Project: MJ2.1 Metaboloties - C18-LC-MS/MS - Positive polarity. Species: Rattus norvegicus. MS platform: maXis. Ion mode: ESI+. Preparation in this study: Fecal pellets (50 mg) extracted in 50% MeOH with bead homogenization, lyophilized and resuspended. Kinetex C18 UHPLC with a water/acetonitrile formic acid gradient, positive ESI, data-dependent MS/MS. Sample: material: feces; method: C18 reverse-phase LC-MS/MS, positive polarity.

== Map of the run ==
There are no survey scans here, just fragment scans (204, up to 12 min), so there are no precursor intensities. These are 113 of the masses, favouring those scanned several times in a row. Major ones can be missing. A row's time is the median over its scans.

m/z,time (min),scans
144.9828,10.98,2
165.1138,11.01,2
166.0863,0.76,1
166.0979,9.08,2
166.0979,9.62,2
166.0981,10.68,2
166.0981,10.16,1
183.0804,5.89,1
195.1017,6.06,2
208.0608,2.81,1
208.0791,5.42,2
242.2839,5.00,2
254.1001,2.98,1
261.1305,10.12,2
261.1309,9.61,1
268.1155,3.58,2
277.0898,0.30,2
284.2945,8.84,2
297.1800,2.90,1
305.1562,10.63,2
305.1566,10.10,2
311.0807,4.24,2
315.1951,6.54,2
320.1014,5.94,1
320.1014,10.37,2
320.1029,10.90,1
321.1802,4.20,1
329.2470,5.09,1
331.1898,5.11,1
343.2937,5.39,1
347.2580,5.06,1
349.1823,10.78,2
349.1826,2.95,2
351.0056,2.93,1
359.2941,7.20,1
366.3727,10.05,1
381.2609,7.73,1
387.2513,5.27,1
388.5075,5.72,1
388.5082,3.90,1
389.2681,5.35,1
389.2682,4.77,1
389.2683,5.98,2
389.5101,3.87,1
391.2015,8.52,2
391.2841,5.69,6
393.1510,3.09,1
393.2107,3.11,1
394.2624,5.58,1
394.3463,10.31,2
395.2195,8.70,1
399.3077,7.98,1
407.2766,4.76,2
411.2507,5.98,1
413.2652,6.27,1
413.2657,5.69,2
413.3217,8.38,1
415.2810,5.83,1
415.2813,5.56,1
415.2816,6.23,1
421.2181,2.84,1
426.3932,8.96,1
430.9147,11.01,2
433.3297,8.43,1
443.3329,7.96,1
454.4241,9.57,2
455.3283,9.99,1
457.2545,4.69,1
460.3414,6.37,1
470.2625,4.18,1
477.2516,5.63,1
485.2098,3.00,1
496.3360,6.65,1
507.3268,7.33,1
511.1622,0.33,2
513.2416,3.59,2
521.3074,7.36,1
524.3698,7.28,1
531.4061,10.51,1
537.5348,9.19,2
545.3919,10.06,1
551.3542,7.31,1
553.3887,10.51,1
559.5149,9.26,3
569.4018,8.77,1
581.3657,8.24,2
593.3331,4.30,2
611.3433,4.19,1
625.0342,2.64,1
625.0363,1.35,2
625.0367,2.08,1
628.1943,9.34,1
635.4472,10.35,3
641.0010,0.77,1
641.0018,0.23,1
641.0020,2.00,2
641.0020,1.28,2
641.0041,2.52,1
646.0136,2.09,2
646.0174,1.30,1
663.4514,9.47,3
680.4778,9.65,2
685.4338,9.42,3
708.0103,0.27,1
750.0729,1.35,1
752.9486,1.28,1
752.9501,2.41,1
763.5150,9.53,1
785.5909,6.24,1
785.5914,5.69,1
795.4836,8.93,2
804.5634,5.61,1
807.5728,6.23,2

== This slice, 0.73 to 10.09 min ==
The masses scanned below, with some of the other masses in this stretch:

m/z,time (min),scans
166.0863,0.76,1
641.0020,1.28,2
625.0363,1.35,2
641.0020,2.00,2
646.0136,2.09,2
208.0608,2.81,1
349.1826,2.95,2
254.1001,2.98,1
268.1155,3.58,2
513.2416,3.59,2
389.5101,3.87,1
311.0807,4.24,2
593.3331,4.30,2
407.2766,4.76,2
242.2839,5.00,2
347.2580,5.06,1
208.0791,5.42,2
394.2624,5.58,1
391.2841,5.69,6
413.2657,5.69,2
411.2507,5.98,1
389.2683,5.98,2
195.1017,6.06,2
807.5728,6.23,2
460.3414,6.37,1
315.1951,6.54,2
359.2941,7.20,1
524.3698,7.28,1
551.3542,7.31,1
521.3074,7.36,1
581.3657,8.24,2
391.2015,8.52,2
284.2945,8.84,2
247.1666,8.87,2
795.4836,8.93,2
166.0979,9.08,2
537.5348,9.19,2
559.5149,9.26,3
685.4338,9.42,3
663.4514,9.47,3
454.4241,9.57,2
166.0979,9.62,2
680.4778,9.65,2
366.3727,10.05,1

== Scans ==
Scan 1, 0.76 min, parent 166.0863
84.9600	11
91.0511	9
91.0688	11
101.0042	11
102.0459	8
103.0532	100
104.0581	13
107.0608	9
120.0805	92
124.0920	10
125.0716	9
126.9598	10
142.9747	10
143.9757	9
Likely formula C9H11NO2 ([M+H]+, ion C9H12NO2+). Estimated probability 0.91.
Assigned peaks: 103.0532 = C8H7+ (loss of CH5NO2); 120.0805 = C8H10N+ (loss of CH2O2)
Possible structures for C9H11NO2 [M+H]+ (probability): 34% Phenylalanine, NC(Cc1ccccc1)C(=O)O; 66% something else

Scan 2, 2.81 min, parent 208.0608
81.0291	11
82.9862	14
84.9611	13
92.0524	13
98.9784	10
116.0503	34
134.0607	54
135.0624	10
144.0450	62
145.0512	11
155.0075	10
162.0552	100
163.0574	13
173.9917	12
Ion formula C10H10NO4+; adduct and structure open. Estimated probability 0.90.
Assigned peaks: 116.0503 = C8H6N+ (loss of C2H4O4); 134.0607 = C8H8NO+ (loss of C2H2O3); 144.0450 = C9H6NO+ (loss of CH2O2 + H2O); 162.0552 = C9H8NO2+ (loss of CH2O2)

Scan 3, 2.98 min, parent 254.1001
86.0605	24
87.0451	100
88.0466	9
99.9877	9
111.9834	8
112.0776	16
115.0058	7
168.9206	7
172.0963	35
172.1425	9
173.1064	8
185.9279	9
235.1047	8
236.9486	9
Tentative composition C10H17NNaO5+.

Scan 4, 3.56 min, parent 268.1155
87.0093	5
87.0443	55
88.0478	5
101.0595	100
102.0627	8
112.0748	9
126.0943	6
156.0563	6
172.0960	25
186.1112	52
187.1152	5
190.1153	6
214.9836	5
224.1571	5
Ion formula C11H19NNaO5+; adduct and structure open. Another ion of the same compound would help confirm this. Estimated probability 0.93.
Assigned peaks: 87.0443 = C4H7O2+ (loss of C7H12NNaO3); 101.0595 = C5H9O2+ (loss of C6H10NNaO3); 112.0748 = C6H10NO+ (loss of C5H9NaO4); 172.0960 = C8H14NO3+ (loss of C3H5NaO2)

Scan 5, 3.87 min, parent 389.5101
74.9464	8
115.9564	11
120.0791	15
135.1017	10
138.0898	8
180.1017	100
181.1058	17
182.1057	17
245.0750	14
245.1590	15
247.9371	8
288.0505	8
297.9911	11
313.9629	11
Fragments with one fitting formula: 135.1017 C6H15O3+. No formula scored well. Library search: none.

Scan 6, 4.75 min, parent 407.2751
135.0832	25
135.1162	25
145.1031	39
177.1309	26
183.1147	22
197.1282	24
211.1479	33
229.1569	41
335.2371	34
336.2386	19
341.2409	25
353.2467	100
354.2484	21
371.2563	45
Fragments with one fitting formula: 135.1162 C10H15+. No formula scored well. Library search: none.

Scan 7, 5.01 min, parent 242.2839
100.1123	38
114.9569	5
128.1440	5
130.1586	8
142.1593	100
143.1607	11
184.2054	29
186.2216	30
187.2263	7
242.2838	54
[M]+ of C16H36N: Tetrabutylammonium, CCCC[N+](CCCC)(CCCC)CCCC. Estimated probability 0.94. Class: Organonitrogen compounds.
Assigned peaks: 100.1123 = C6H14N+ (loss of C10H22); 128.1440 = C8H18N+ (loss of C8H18); 130.1586 = C8H20N+ (loss of C8H16); 142.1593 = C9H20N+ (loss of C7H16); 184.2054 = C12H26N+ (loss of C4H10); 186.2216 = C12H28N+ (loss of C4H8); 242.2838 = C16H36N+ (precursor)
Possible structures for C16H36N [M]+ (probability): 94% Tetrabutylammonium, CCCC[N+](CCCC)(CCCC)CCCC; 6% something else

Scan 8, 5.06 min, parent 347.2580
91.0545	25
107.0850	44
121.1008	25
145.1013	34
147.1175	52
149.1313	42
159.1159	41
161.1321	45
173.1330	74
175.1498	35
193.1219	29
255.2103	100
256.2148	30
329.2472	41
Ion formula C22H35O3+; adduct and structure open. Estimated probability 1.00. Class: Steroids and steroid derivatives.
Assigned peaks: 91.0545 = C7H7+; 107.0850 = C8H11+; 121.1008 = C9H13+; 145.1013 = C11H13+; 147.1175 = C11H15+; 159.1159 = C12H15+ (loss of C10H20O3); 161.1321 = C12H17+ (loss of C10H18O3); 173.1330 = C13H17+ (loss of C9H18O3); 193.1219 = C12H17O2+ (loss of C10H18O); 255.2103 = C19H27+ (loss of C3H8O3); 329.2472 = C22H33O2+ (loss of H2O)
Possible structures (probability): 13% CC1C(=O)OC2CC3C4CCC5CC(O)CCC5(C)C4CCC3(C)C21 as [M+H]+; 6% Dinordeoxycholic acid, CC(C(=O)O)C1CCC2C3CCC4CC(O)CCC4(C)C3CC(O)C12C as [M+H-H2O]+; 4% Bis-nor-chenodeoxycholic-acid, CC(C(=O)O)C1CCC2C3C(O)CC4CC(O)CCC4(C)C3CCC12C as [M+H-H2O]+; 77% something else

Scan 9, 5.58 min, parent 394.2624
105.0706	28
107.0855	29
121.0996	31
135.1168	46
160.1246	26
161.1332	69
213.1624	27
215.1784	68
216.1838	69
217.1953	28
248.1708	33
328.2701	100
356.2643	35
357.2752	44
Fragments with one fitting formula: 161.1332 C12H17+, 135.1168 C10H15+, 107.0855 C8H11+, 105.0706 C8H9+. No formula scored well. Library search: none.

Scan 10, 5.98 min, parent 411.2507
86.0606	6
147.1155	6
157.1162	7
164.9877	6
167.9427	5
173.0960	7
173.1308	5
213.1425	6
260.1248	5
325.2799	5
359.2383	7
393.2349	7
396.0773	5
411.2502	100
Ion formula C24H36NaO4+; adduct and structure open. Another ion of the same compound would help confirm this.

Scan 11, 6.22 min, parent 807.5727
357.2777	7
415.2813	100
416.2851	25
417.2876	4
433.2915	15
Ion formula C48H80NaO8+; adduct and structure open. Estimated probability 1.00. Class: Steroids and steroid derivatives.
Assigned peaks: 415.2813 = C24H40NaO4+; 433.2915 = C24H42NaO5+

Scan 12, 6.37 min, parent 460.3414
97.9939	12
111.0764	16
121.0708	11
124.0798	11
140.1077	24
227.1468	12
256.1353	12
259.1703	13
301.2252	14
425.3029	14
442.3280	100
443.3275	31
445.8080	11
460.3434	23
Tentative composition C28H46NO4+.

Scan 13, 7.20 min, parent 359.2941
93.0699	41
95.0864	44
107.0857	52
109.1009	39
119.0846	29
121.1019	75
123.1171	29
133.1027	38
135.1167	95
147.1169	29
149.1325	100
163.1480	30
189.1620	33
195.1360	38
Ion formula C24H39O2+; adduct and structure open. Estimated probability 1.00. Class: Steroids and steroid derivatives.
Assigned peaks: 93.0699 = C7H9+; 95.0864 = C7H11+; 107.0857 = C8H11+; 109.1009 = C8H13+; 119.0846 = C9H11+; 121.1019 = C9H13+; 123.1171 = C9H15+; 135.1167 = C10H15+; 147.1169 = C11H15+; 149.1325 = C11H17+; 163.1480 = C12H19+ (loss of C12H20O2)

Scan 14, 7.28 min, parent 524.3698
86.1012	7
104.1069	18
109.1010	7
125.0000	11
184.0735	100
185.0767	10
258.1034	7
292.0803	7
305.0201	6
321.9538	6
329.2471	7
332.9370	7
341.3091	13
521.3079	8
LPC 18:0, C26H54NO7P, [M+H]+; lysophosphatidylcholine by its class-specific fragments.
Assigned peaks: 104.1069 = C5H14NO+; 109.1010 = C8H13+; 125.0000 = C2H6O4P+; 184.0735 = C5H15NO4P+; 341.3091 = C24H39N+•

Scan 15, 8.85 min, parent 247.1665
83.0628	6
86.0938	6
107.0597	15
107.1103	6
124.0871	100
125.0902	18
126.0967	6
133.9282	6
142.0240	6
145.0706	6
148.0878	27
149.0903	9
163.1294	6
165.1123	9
Ion formula C12H19N6+; adduct and structure open. Estimated probability 0.98.
Assigned peaks: 107.0597 = C6H7N2+ (loss of C6H12N4); 124.0871 = C6H10N3+ (loss of C6H9N3); 148.0878 = C8H10N3+ (loss of C4H9N3)

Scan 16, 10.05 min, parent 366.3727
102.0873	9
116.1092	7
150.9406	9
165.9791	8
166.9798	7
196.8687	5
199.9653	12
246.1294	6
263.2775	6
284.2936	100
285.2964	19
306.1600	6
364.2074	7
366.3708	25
Ion formula C24H48NO+; adduct and structure open. Estimated probability 0.95.
Assigned peaks: 284.2936 = C18H38NO+ (loss of C6H10); 366.3708 = C24H48NO+ (precursor)

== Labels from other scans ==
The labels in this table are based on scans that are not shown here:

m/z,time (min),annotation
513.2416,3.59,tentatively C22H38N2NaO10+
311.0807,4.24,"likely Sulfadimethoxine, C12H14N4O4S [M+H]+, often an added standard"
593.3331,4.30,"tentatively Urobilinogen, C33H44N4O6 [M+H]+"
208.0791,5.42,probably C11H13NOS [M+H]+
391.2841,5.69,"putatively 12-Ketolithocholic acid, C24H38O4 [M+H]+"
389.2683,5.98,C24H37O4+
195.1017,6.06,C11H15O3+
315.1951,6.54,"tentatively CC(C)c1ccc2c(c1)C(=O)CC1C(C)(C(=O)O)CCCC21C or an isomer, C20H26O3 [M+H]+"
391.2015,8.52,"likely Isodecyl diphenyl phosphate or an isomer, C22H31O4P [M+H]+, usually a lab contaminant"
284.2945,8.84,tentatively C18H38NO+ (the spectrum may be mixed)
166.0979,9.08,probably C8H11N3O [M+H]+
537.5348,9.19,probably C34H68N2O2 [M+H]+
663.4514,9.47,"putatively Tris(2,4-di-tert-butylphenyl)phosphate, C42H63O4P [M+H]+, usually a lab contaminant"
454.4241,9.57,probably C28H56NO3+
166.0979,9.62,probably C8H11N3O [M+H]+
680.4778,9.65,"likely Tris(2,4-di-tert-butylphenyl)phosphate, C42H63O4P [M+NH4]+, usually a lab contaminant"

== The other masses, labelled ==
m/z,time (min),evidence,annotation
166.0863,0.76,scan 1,probably C9H11NO2 [M+H]+
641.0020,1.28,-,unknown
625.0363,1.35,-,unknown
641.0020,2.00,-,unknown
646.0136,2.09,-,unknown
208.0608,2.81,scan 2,C10H10NO4+
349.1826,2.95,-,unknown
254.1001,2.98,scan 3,tentatively C10H17NNaO5+
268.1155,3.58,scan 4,probably C11H19NNaO5+
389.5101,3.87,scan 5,unknown
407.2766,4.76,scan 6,unknown
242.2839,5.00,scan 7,"Tetrabutylammonium, C16H36N [M]+, usually a lab contaminant"
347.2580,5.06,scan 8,C22H35O3+
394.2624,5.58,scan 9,unknown
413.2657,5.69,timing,probably [M+Na]+ of the molecule that gives 391.2841 (putatively 12-Ketolithocholic acid)
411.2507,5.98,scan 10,probably C24H36NaO4+
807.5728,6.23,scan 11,C48H80NaO8+
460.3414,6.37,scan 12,tentatively C28H46NO4+
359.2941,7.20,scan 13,C24H39O2+
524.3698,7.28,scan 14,"LPC 18:0, C26H54NO7P [M+H]+"
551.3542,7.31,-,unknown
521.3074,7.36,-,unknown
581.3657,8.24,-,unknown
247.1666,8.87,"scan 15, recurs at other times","C12H19N6+ (perhaps background, or a peak's tail)"
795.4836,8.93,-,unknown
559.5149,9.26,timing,probably [M+Na]+ of the molecule that gives 537.5348 (C34H68N2O2)
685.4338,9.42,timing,"probably [M+Na]+ of the molecule that gives 663.4514 (putatively Tris(2,4-di-tert-butylphenyl)phosphate), usually a lab contaminant"
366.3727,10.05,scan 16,C24H48NO+

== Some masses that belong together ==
- At 5.69 min, 2 masses probably come from one molecule, putatively 12-Ketolithocholic acid (C24H38O4): 391.2841 [M+H]+ and 413.2657 [M+Na]+.
- At 9.19 min, 2 masses probably come from one molecule, C34H68N2O2: 537.5348 [M+H]+ and 559.5149 [M+Na]+.
- At 9.47 min, 2 masses probably come from one molecule, putatively Tris(2,4-di-tert-butylphenyl)phosphate (C42H63O4P), usually a lab contaminant: 663.4514 [M+H]+ and 685.4338 [M+Na]+.